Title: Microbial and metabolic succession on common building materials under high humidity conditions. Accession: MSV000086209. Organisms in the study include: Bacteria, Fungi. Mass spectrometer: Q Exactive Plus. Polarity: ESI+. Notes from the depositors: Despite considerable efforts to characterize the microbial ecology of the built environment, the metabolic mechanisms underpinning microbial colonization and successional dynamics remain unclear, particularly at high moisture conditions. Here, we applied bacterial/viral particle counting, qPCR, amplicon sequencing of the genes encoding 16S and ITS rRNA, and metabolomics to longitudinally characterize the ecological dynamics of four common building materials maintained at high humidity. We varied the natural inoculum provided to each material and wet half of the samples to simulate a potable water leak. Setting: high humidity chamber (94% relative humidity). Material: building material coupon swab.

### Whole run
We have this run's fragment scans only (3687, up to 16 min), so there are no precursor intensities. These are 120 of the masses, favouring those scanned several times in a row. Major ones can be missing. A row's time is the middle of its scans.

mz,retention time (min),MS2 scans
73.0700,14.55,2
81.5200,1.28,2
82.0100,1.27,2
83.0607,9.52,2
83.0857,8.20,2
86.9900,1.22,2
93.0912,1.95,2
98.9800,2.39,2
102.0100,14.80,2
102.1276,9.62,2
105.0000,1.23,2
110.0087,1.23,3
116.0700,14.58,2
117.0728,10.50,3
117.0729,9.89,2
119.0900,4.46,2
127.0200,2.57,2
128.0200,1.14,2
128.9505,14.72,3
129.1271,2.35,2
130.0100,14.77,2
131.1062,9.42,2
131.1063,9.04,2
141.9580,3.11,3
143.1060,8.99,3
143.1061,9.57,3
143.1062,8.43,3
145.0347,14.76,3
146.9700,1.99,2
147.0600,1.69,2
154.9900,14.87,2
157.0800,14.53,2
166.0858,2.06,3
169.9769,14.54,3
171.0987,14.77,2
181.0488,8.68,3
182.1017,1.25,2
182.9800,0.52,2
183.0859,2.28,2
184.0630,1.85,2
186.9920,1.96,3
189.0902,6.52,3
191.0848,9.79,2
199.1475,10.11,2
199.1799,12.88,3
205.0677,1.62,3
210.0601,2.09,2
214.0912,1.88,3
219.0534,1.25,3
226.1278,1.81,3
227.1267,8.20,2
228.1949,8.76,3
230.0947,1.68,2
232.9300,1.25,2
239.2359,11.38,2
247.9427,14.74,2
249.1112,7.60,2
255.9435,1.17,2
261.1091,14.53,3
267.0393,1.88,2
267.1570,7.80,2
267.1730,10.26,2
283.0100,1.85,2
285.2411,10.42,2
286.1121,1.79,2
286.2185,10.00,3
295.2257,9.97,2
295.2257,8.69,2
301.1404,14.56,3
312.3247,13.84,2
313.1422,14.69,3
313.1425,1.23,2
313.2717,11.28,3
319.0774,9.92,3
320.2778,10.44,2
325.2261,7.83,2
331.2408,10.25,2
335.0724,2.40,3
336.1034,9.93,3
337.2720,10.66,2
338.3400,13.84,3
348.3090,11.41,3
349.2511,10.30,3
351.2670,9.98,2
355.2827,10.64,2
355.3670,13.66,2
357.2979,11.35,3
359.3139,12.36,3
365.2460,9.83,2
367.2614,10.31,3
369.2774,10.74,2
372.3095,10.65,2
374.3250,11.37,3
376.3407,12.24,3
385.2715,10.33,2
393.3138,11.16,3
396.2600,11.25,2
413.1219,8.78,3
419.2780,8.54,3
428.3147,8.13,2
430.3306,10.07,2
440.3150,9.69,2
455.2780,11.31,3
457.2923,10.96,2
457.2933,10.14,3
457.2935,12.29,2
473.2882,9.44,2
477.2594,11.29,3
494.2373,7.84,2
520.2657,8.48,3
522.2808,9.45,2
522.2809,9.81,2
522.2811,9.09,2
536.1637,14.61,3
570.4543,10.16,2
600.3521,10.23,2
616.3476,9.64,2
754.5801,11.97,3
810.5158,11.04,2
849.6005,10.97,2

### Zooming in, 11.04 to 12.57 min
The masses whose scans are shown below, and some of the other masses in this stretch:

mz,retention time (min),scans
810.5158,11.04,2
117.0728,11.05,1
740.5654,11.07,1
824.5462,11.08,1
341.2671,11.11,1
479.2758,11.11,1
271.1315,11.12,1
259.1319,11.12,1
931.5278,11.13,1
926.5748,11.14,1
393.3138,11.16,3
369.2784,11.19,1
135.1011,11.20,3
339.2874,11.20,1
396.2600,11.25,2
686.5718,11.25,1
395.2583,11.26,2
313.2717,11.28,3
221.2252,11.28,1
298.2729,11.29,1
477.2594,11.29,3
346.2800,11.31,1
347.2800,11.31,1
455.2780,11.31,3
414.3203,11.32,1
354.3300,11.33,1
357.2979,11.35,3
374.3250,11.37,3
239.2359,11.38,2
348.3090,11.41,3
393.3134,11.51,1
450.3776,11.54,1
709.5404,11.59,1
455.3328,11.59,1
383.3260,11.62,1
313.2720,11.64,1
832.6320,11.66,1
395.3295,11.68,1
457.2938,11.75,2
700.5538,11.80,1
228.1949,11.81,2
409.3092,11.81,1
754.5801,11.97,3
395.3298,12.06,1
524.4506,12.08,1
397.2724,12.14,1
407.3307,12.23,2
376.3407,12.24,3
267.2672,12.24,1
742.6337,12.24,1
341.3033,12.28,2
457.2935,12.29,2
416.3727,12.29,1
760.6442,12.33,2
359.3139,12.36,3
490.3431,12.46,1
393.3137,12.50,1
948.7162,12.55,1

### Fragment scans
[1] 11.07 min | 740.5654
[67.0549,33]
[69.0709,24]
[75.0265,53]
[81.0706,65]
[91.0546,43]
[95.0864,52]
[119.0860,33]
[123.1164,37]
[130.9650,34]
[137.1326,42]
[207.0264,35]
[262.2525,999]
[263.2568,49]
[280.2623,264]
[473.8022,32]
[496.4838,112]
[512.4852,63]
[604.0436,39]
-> Small ions: 95.0864 C7H11+, 81.0706 C6H9+.

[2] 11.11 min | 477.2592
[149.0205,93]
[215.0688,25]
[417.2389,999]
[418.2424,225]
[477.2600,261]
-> Best ion formula, uncertain: C28H38NaO5+.
Fragment ions: 149.0205 C6H6NaO3+; 417.2389 C26H34NaO3+ (loss of C2H4O2); 477.2600 C28H38NaO5+ precursor

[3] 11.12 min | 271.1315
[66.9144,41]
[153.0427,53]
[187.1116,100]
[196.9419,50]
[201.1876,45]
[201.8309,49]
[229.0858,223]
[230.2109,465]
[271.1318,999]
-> Best ion formula, uncertain: C17H19O3+.

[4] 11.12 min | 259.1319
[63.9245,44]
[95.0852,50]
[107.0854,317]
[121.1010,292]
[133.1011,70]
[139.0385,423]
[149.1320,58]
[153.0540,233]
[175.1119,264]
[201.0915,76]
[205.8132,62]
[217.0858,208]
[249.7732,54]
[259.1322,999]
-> Composition C16H19O3+; not identified further.
Fragment ions: 95.0852 C7H11+ (loss of C9H8O3); 107.0854 C8H11+ (loss of C8H8O3); 121.1010 C9H13+ (loss of C7H6O3); 133.1011 C10H13+ (loss of C6H6O3); 139.0385 C7H7O3+ (loss of C9H12); 153.0540 C8H9O3+ (loss of C8H10); 175.1119 C12H15O+ (loss of C4H4O2); 201.0915 C13H13O2+ (loss of C3H6O); 217.0858 C13H13O3+ (loss of C3H6); 259.1322 C16H19O3+ precursor

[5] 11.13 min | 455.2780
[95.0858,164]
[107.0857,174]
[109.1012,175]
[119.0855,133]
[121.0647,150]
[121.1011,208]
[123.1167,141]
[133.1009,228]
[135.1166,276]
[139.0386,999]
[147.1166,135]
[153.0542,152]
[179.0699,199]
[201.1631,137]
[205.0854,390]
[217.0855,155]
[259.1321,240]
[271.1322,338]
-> Composition C28H39O5+; not identified further.
Fragment ions: 95.0858 C7H11+; 107.0857 C8H11+; 109.1012 C8H13+; 119.0855 C9H11+; 121.0647 C8H9O+; 121.1011 C9H13+; 123.1167 C9H15+; 133.1009 C10H13+; 135.1166 C10H15+; 139.0386 C7H7O3+; 147.1166 C11H15+; 153.0542 C8H9O3+; 179.0699 C10H11O3+; 201.1631 C15H21+; 205.0854 C12H13O3+; 217.0855 C13H13O3+; 259.1321 C16H19O3+ (loss of C12H20O2); 271.1322 C17H19O3+ (loss of C11H20O2)

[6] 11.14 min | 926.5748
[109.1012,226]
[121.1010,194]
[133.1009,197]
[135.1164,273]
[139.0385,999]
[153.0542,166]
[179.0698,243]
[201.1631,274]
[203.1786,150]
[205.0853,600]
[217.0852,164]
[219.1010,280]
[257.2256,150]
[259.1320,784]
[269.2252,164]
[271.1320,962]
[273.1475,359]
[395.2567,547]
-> Small ions: 135.1164 C10H15+, 133.1009 C10H13+, 121.1010 C9H13+, 109.1012 C8H13+.

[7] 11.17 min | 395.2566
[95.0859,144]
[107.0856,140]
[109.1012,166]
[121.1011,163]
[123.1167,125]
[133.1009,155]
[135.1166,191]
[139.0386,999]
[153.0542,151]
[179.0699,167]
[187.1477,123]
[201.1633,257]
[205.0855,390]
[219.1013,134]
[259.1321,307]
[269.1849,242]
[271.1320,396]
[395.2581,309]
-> Best ion formula, uncertain: C26H35O3+.
Fragment ions: 95.0859 C7H11+; 107.0856 C8H11+; 109.1012 C8H13+; 121.1011 C9H13+; 123.1167 C9H15+; 133.1009 C10H13+; 135.1166 C10H15+; 139.0386 C7H7O3+; 153.0542 C8H9O3+; 179.0699 C10H11O3+; 187.1477 C14H19+; 201.1633 C15H21+ (loss of C11H14O3); 205.0855 C12H13O3+ (loss of C14H22); 219.1013 C13H15O3+ (loss of C13H20); 259.1321 C16H19O3+ (loss of C10H16); 271.1320 C17H19O3+ (loss of C9H16); 395.2581 C26H35O3+ precursor

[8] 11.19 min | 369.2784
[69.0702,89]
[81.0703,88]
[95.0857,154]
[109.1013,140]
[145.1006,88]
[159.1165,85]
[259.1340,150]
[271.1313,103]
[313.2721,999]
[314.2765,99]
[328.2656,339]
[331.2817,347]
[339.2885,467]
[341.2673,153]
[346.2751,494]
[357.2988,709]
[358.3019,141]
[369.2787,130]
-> Small ions: 159.1165 C12H15+, 145.1006 C11H13+, 109.1013 C8H13+, 95.0857 C7H11+, 81.0703 C6H9+, 69.0702 C5H9+.

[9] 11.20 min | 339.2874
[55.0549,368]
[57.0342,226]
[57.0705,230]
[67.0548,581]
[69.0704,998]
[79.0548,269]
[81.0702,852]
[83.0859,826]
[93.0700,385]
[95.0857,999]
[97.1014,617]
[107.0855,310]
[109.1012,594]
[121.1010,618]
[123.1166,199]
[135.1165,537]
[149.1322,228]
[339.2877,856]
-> Composition C21H39O3+; not identified further.
Fragment ions: 55.0549 C4H7+; 57.0342 C3H5O+; 57.0705 C4H9+; 67.0548 C5H7+; 69.0704 C5H9+; 79.0548 C6H7+; 81.0702 C6H9+; 83.0859 C6H11+; 93.0700 C7H9+; 95.0857 C7H11+; 97.1014 C7H13+; 107.0855 C8H11+; 109.1012 C8H13+; 121.1010 C9H13+; 123.1166 C9H15+; 135.1165 C10H15+; 149.1322 C11H17+ (loss of C10H22O3); 339.2877 C21H39O3+ precursor

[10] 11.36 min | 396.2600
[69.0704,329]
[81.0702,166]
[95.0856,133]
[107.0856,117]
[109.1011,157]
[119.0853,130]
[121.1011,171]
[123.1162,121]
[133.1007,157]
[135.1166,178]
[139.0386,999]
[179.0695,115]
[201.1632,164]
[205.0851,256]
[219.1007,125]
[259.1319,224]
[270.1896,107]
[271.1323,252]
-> Best ion formula, uncertain: C26H35O3+. The selected precursor is its M+1 isotope peak.

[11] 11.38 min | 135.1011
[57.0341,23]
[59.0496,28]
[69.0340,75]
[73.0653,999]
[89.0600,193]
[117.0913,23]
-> Composition C6H15O3+; not identified further. Class: Organooxygen compounds.
Fragment ions: 69.0340 C4H5O+; 73.0653 C4H9O+ (loss of C2H6O2); 89.0600 C4H9O2+ (loss of C2H6O)

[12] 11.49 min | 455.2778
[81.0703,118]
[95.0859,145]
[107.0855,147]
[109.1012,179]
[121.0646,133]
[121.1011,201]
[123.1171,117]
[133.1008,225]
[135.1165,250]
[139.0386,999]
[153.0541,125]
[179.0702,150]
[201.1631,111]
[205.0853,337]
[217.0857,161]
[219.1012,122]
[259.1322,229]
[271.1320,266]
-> Composition C28H39O5+; not identified further.
Fragment ions: 81.0703 C6H9+; 95.0859 C7H11+; 107.0855 C8H11+; 109.1012 C8H13+; 121.0646 C8H9O+; 121.1011 C9H13+; 123.1171 C9H15+; 133.1008 C10H13+; 135.1165 C10H15+; 139.0386 C7H7O3+; 153.0541 C8H9O3+; 179.0702 C10H11O3+; 201.1631 C15H21+; 205.0853 C12H13O3+; 217.0857 C13H13O3+; 219.1012 C13H15O3+; 259.1322 C16H19O3+ (loss of C12H20O2); 271.1320 C17H19O3+ (loss of C11H20O2)

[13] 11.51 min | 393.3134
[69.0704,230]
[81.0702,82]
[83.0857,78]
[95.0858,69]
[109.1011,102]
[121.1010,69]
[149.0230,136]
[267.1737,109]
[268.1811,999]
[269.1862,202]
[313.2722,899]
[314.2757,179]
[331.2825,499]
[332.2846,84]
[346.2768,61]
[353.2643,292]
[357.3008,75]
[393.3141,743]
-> Composition C28H41O+; not identified further. This scan alone may not settle the call. Some main peaks are unassigned, so the spectrum may be mixed.

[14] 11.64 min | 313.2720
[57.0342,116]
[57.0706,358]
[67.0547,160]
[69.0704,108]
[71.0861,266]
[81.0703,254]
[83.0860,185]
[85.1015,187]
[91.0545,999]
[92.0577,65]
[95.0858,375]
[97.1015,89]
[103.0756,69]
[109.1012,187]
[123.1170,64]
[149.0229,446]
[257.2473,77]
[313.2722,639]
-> Composition C19H37O3+; not identified further.
Fragment ions: 57.0342 C3H5O+; 57.0706 C4H9+; 67.0547 C5H7+; 69.0704 C5H9+; 71.0861 C5H11+; 81.0703 C6H9+; 83.0860 C6H11+; 85.1015 C6H13+; 91.0545 C7H7+; 95.0858 C7H11+; 97.1015 C7H13+; 103.0756 C5H11O2+; 109.1012 C8H13+; 123.1170 C9H15+ (loss of C10H22O3); 257.2473 C16H33O2+ (loss of C3H4O); 313.2722 C19H37O3+ precursor

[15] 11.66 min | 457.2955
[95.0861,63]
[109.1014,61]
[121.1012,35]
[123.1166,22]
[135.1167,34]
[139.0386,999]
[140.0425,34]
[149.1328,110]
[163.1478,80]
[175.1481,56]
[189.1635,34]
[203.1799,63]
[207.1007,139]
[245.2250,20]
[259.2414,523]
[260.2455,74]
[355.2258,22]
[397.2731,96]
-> Ion C28H41O5+, likely [M+H]+ of C28H40O5; structure open. Class: Naphthopyrans.
Fragment ions: 95.0861 C7H11+; 109.1014 C8H13+; 139.0386 C7H7O3+; 149.1328 C11H17+; 163.1478 C12H19+; 175.1481 C13H19+; 203.1799 C15H23+; 207.1007 C12H15O3+; 259.2414 C19H31+ (loss of C9H10O5); 397.2731 C26H37O3+ (loss of C2H4O2)

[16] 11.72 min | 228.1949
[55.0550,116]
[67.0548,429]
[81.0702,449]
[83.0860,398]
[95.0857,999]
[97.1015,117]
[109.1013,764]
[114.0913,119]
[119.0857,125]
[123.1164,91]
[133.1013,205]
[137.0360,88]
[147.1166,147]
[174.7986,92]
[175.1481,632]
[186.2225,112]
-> Composition C13H26NO2+; not identified further.
Fragment ions: 55.0550 C4H7+ (loss of C9H19NO2); 67.0548 C5H7+ (loss of C8H19NO2); 81.0702 C6H9+ (loss of C7H17NO2); 83.0860 C6H11+ (loss of C7H15NO2); 95.0857 C7H11+ (loss of C6H15NO2); 97.1015 C7H13+ (loss of C6H13NO2); 109.1013 C8H13+ (loss of C5H13NO2); 114.0913 C6H12NO+ (loss of C7H14O); 119.0857 C9H11+; 123.1164 C9H15+ (loss of C4H11NO2); 133.1013 C10H13+; 147.1166 C11H15+; 175.1481 C13H19+ (loss of 2 H2O + NH3)

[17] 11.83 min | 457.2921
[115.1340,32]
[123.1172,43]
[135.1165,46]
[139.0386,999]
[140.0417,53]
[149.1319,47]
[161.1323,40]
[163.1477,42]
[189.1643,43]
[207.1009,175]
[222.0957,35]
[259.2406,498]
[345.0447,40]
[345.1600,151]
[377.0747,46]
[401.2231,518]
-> Composition C28H41O5+; not identified further.
Fragment ions: 123.1172 C9H15+; 135.1165 C10H15+; 139.0386 C7H7O3+; 149.1319 C11H17+; 161.1323 C12H17+; 163.1477 C12H19+; 189.1643 C14H21+; 207.1009 C12H15O3+; 259.2406 C19H31+ (loss of C9H10O5)
Chance of each structure for C28H40O5 [M+H]+: Sartorypyrone A, C=C1CCC(OC(C)=O)C(C)(C)C1CCC(C)=CCCC(C)=CCc1c(O)cc(C)oc1=O, p=13%; Aszonapyrone A, C=C1CCC2C(C)(CCC3C(C)(C)C(OC(C)=O)CCC32C)C1Cc1c(O)cc(C)oc1=O, p=10%; Chevalone C, CC(=O)OC1CCC2(C)C(CCC3(C)C4Cc5c(oc(C)cc5=O)OC4(C)CCC32)C1(C)C, p=6%; Chevalone B, CC(=O)OC1CCC2(C)C(CCC3(C)C4Cc5c(cc(C)oc5=O)OC4(C)CCC32)C1(C)C, p=4%; other, p=67%

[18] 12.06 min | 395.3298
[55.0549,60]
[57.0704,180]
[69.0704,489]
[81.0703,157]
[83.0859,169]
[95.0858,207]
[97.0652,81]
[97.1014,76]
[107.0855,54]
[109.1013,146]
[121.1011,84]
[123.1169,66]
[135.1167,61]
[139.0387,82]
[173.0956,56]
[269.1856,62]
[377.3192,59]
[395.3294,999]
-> Composition C28H43O+; not identified further. Class: Steroids and steroid derivatives.
Fragment ions: 55.0549 C4H7+; 57.0704 C4H9+; 69.0704 C5H9+; 81.0703 C6H9+; 83.0859 C6H11+; 95.0858 C7H11+; 97.0652 C6H9O+; 97.1014 C7H13+; 107.0855 C8H11+; 109.1013 C8H13+; 121.1011 C9H13+; 123.1169 C9H15+; 135.1167 C10H15+; 173.0956 C12H13O+; 377.3192 C28H41+ (loss of H2O); 395.3294 C28H43O+ precursor
Chance of each structure: Cerevisterol, CC(C)C(C)C=CC(C)C1CCC2C3=CC(O)C4(O)CC(O)CCC4(C)C3CCC21C as [M+H-2H2O]+, p=11%; CC(C)=C(C)C=CC(C)C1CCC2C3=CC=C4CC(O)CCC4(C)C3CCC21C as [M+H]+, p=10%; CC(C)=C(C)C=CC(C)C1CCC2C3=CC=C4CCCC(O)C4(C)C3CCC21C as [M+H]+, p=8%; other, p=71%

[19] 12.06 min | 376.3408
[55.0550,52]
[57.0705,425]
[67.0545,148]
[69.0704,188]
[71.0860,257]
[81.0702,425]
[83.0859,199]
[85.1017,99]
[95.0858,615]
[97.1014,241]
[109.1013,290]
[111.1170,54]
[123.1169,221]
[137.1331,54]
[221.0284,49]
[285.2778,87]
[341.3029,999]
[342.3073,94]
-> C21H42O4, [M+NH4]+: MG 18:0 or an isomer (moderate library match). Compound class: monoacylglycerol.
Fragment ions: 71.0860 C5H11+; 81.0702 C6H9+; 83.0859 C6H11+; 85.1017 C6H13+; 95.0858 C7H11+; 97.1014 C7H13+; 109.1013 C8H13+; 111.1170 C8H15+; 123.1169 C9H15+; 137.1331 C10H17+; 285.2778 C18H37O2+ (loss of C3H9NO2); 341.3029 C21H41O3+ (loss of H2O + NH3)

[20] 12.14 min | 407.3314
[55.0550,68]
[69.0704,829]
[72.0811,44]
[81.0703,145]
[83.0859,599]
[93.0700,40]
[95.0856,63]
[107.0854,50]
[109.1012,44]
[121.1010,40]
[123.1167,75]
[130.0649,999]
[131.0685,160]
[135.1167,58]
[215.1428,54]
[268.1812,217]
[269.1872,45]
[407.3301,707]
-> Best ion formula, uncertain: C29H43O+. This scan alone may not settle the call.
Fragment ions: 55.0550 C4H7+; 69.0704 C5H9+; 81.0703 C6H9+; 83.0859 C6H11+; 93.0700 C7H9+; 95.0856 C7H11+; 107.0854 C8H11+; 109.1012 C8H13+; 123.1167 C9H15+; 135.1167 C10H15+; 215.1428 C15H19O+ (loss of C14H24); 268.1812 C19H24O+•; 407.3301 C29H43O+ precursor
Chance of each structure for C29H42O [M+H]+: CCC(C=CC(C)C1CCC2C3C=CC4=CC(=O)C=CC4(C)C3CCC12C)C(C)C, p=14%; other, p=86%

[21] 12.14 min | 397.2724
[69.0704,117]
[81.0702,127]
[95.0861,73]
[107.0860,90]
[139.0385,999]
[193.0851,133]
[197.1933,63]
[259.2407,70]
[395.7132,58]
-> Composition C26H37O3+; not identified further.
Fragment ions: 69.0704 C5H9+; 81.0702 C6H9+; 95.0861 C7H11+; 107.0860 C8H11+; 139.0385 C7H7O3+; 193.0851 C11H13O3+; 259.2407 C19H31+ (loss of C7H6O3)
Chance of each structure: Cc1cc(=O)c2c(o1)OC1(C)CCC3C4(C)CC=CC(C)(C)C4CCC3(C)C1C2 as [M+H]+ (in silico), p=7%; Chevalone E, Cc1cc(=O)c2c(o1)OC1(C)CCC3C(C)(CCC4C(C)(C)C(O)CCC43C)C1C2 as [M+H-H2O]+, p=5%; sartorypyrone F, C=C1CCC2C(C)(C)C(O)CCC2(C)C1CCC(C)=CCc1c(O)cc(C)oc1=O as [M+H-H2O]+, p=5%; CC(C)=CCCC(C)=CCCC(C)=CCCC(C)=CCC1=CC(=O)C=C(O)C1=O as [M+H]+, p=4%; Sartorypyrone E, CC(=CCCC(C)=CCc1c(O)cc(C)oc1=O)CCC=C(C)CCC(O)C(C)(C)O as [M+H-2H2O]+, p=3%; other, p=76%

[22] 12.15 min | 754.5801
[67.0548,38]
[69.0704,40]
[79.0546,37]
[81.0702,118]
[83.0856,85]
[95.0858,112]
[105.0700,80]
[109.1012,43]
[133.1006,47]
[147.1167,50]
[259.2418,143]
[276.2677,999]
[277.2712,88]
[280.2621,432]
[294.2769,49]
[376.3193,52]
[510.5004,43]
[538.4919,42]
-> Ion C43H80NO9+, likely [M+H]+ of C43H79NO9; structure open.
Fragment ions: 69.0704 C5H9+; 81.0702 C6H9+; 83.0856 C6H11+; 95.0858 C7H11+; 105.0700 C8H9+; 109.1012 C8H13+; 133.1006 C10H13+; 147.1167 C11H15+; 259.2418 C19H31+; 276.2677 C19H34N+; 280.2621 C18H34NO+; 294.2769 C19H36NO+; 376.3193 C24H42NO2+

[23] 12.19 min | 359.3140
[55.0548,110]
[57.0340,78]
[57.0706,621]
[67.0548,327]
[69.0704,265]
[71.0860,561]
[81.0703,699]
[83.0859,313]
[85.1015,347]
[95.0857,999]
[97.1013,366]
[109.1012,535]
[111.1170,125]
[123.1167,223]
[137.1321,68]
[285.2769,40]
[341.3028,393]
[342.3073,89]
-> MG 18:0, C21H42O4, [M+H]+ (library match). Compound class: monoacylglycerol.
Fragment ions: 55.0548 C4H7+; 57.0340 C3H5O+; 57.0706 C4H9+; 67.0548 C5H7+; 69.0704 C5H9+; 71.0860 C5H11+; 81.0703 C6H9+; 83.0859 C6H11+; 85.1015 C6H13+; 95.0857 C7H11+; 97.1013 C7H13+; 109.1012 C8H13+; 111.1170 C8H15+; 123.1167 C9H15+; 137.1321 C10H17+; 285.2769 C18H37O2+ (loss of C3H6O2); 341.3028 C21H41O3+ (loss of H2O)

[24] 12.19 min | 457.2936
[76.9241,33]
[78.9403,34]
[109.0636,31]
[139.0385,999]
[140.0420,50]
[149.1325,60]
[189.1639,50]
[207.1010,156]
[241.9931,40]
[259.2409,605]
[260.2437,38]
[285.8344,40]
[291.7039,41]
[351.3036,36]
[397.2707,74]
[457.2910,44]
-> Ion C28H41O5+, likely [M+H]+ of C28H40O5; structure open. Class: Naphthopyrans.
Fragment ions: 139.0385 C7H7O3+; 149.1325 C11H17+; 189.1639 C14H21+; 207.1010 C12H15O3+; 259.2409 C19H31+ (loss of C9H10O5); 397.2707 C26H37O3+ (loss of C2H4O2); 457.2910 C28H41O5+ precursor

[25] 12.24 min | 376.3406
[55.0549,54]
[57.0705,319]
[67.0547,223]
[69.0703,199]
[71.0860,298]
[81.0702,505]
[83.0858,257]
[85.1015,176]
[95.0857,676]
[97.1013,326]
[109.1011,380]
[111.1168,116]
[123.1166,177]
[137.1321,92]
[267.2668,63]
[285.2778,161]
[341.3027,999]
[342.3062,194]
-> [M+NH4]+ of MG 18:0, C21H42O4; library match, given at the level the spectrum supports. The spectrum gives chain length, not branching or attachment site.
Fragment ions: 71.0860 C5H11+; 81.0702 C6H9+; 83.0858 C6H11+; 85.1015 C6H13+; 95.0857 C7H11+; 97.1013 C7H13+; 109.1011 C8H13+; 111.1168 C8H15+; 123.1166 C9H15+; 137.1321 C10H17+; 267.2668 C18H35O+; 285.2778 C18H37O2+ (loss of C3H9NO2); 341.3027 C21H41O3+ (loss of H2O + NH3)

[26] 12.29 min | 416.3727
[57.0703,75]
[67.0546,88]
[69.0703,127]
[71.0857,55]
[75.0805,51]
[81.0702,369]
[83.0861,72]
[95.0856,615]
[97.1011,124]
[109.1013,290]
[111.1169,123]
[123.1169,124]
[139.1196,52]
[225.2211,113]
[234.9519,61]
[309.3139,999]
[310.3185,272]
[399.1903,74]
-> Best ion formula, uncertain: C24H50NO4+.
Fragment ions: 57.0703 C4H9+; 67.0546 C5H7+; 69.0703 C5H9+; 71.0857 C5H11+; 75.0805 C4H11O+; 81.0702 C6H9+; 83.0861 C6H11+; 95.0856 C7H11+; 97.1011 C7H13+; 109.1013 C8H13+; 111.1169 C8H15+; 123.1169 C9H15+; 225.2211 C15H29O+ (loss of C9H21NO3); 309.3139 C21H41O+ (loss of C3H9NO3)
Chance of each structure for C24H46O4 [M+NH4]+: Dilauroyl peroxide, CCCCCCCCCCCC(=O)OOC(=O)CCCCCCCCCCC, p=32%; other, p=68%

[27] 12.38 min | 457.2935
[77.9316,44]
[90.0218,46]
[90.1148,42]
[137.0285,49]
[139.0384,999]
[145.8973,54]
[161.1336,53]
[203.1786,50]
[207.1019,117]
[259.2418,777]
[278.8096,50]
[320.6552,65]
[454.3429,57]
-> Composition C28H41O5+; not identified further.
Fragment ions: 139.0384 C7H7O3+; 203.1786 C15H23+; 207.1019 C12H15O3+; 259.2418 C19H31+ (loss of C9H10O5)
Chance of each structure for C28H40O5 [M+H]+: Sartorypyrone A, C=C1CCC(OC(C)=O)C(C)(C)C1CCC(C)=CCCC(C)=CCc1c(O)cc(C)oc1=O, p=13%; Aszonapyrone A, C=C1CCC2C(C)(CCC3C(C)(C)C(OC(C)=O)CCC32C)C1Cc1c(O)cc(C)oc1=O, p=10%; Chevalone C, CC(=O)OC1CCC2(C)C(CCC3(C)C4Cc5c(oc(C)cc5=O)OC4(C)CCC32)C1(C)C, p=6%; Chevalone B, CC(=O)OC1CCC2(C)C(CCC3(C)C4Cc5c(cc(C)oc5=O)OC4(C)CCC32)C1(C)C, p=4%; other, p=67%

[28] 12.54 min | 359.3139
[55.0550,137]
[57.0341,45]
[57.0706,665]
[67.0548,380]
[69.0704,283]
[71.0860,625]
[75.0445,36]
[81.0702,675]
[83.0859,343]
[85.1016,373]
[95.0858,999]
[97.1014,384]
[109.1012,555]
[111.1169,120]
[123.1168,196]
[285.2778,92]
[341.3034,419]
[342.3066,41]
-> [M+H]+ of MG 18:0, C21H42O4; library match, given at the level the spectrum supports.
Fragment ions: 55.0550 C4H7+; 57.0341 C3H5O+; 57.0706 C4H9+; 67.0548 C5H7+; 69.0704 C5H9+; 71.0860 C5H11+; 75.0445 C3H7O2+; 81.0702 C6H9+; 83.0859 C6H11+; 85.1016 C6H13+; 95.0858 C7H11+; 97.1014 C7H13+; 109.1012 C8H13+; 111.1169 C8H15+; 123.1168 C9H15+; 285.2778 C18H37O2+ (loss of C3H6O2); 341.3034 C21H41O3+ (loss of H2O)

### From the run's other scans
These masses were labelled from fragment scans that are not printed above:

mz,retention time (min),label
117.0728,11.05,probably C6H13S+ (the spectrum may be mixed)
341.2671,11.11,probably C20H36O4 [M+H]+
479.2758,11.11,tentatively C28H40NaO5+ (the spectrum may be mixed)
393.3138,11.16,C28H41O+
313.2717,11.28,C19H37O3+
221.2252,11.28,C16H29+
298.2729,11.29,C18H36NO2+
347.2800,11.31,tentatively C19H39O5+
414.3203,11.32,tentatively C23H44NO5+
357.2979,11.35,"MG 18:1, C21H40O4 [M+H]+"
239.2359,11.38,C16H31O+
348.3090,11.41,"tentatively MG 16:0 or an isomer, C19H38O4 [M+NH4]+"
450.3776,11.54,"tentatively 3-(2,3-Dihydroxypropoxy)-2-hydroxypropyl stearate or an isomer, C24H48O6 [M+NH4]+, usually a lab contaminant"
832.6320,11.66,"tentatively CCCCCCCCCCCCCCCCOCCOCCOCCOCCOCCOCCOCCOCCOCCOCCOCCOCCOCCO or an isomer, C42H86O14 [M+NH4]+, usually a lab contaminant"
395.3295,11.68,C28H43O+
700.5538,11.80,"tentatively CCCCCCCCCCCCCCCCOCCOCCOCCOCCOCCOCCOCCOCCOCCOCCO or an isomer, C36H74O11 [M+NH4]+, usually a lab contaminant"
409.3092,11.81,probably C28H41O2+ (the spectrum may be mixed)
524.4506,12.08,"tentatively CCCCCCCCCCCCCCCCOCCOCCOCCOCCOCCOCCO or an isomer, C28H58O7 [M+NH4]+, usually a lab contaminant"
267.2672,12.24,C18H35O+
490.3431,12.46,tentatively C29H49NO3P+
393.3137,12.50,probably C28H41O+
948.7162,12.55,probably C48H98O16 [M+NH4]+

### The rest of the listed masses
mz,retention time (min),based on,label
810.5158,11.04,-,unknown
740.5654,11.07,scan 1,unknown
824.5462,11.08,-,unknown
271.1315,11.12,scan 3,tentatively C17H19O3+
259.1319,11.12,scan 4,C16H19O3+
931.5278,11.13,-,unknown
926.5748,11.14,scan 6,unknown
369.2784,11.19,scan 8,unknown
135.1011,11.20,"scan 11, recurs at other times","C6H15O3+ (perhaps background, or a peak's tail)"
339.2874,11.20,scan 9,C21H39O3+
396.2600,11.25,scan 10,perhaps an isotope peak of C26H35O3+
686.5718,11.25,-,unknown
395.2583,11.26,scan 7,tentatively C26H35O3+
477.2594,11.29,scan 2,tentatively C28H38NaO5+
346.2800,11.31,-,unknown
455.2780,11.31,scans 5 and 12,C28H39O5+
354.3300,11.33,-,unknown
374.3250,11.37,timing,probably [M+NH4]+ of the molecule that gives 357.2979 (MG 18:1)
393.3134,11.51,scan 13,probably C28H41O+ (the spectrum may be mixed)
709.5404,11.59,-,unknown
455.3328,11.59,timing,"probably [M+Na]+ of the molecule that gives 450.3776 (C24H48O6), usually a lab contaminant"
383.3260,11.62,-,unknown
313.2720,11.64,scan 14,C19H37O3+
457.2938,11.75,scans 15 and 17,probably C28H40O5 [M+H]+
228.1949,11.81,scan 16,C13H26NO2+
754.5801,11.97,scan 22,probably C43H79NO9 [M+H]+
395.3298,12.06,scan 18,C28H43O+
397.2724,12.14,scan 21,C26H37O3+
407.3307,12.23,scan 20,tentatively C29H43O+
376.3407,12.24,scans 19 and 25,"putatively MG 18:0, C21H42O4 [M+NH4]+"
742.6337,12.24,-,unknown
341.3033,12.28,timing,probably [M+H-H2O]+ of the molecule that gives 359.3139 (putatively MG 18:0)
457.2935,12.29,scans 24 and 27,probably C28H40O5 [M+H]+
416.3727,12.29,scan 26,tentatively C24H50NO4+
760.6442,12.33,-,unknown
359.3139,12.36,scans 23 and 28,"putatively MG 18:0, C21H42O4 [M+H]+"

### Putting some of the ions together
- At 11.35 min, 2 masses probably come from one molecule, MG 18:1 (C21H40O4): 357.2979 [M+H]+ and 374.3250 [M+NH4]+.
- At 11.54 min, 2 masses probably come from one molecule, tentatively 3-(2,3-Dihydroxypropoxy)-2-hydroxypropyl stearate or an isomer (C24H48O6), usually a lab contaminant: 450.3776 [M+NH4]+ and 455.3328 [M+Na]+.
- At 12.36 min, 2 masses probably come from one molecule, putatively MG 18:0 (C21H42O4): 359.3139 [M+H]+ and 341.3033 [M+H-H2O]+.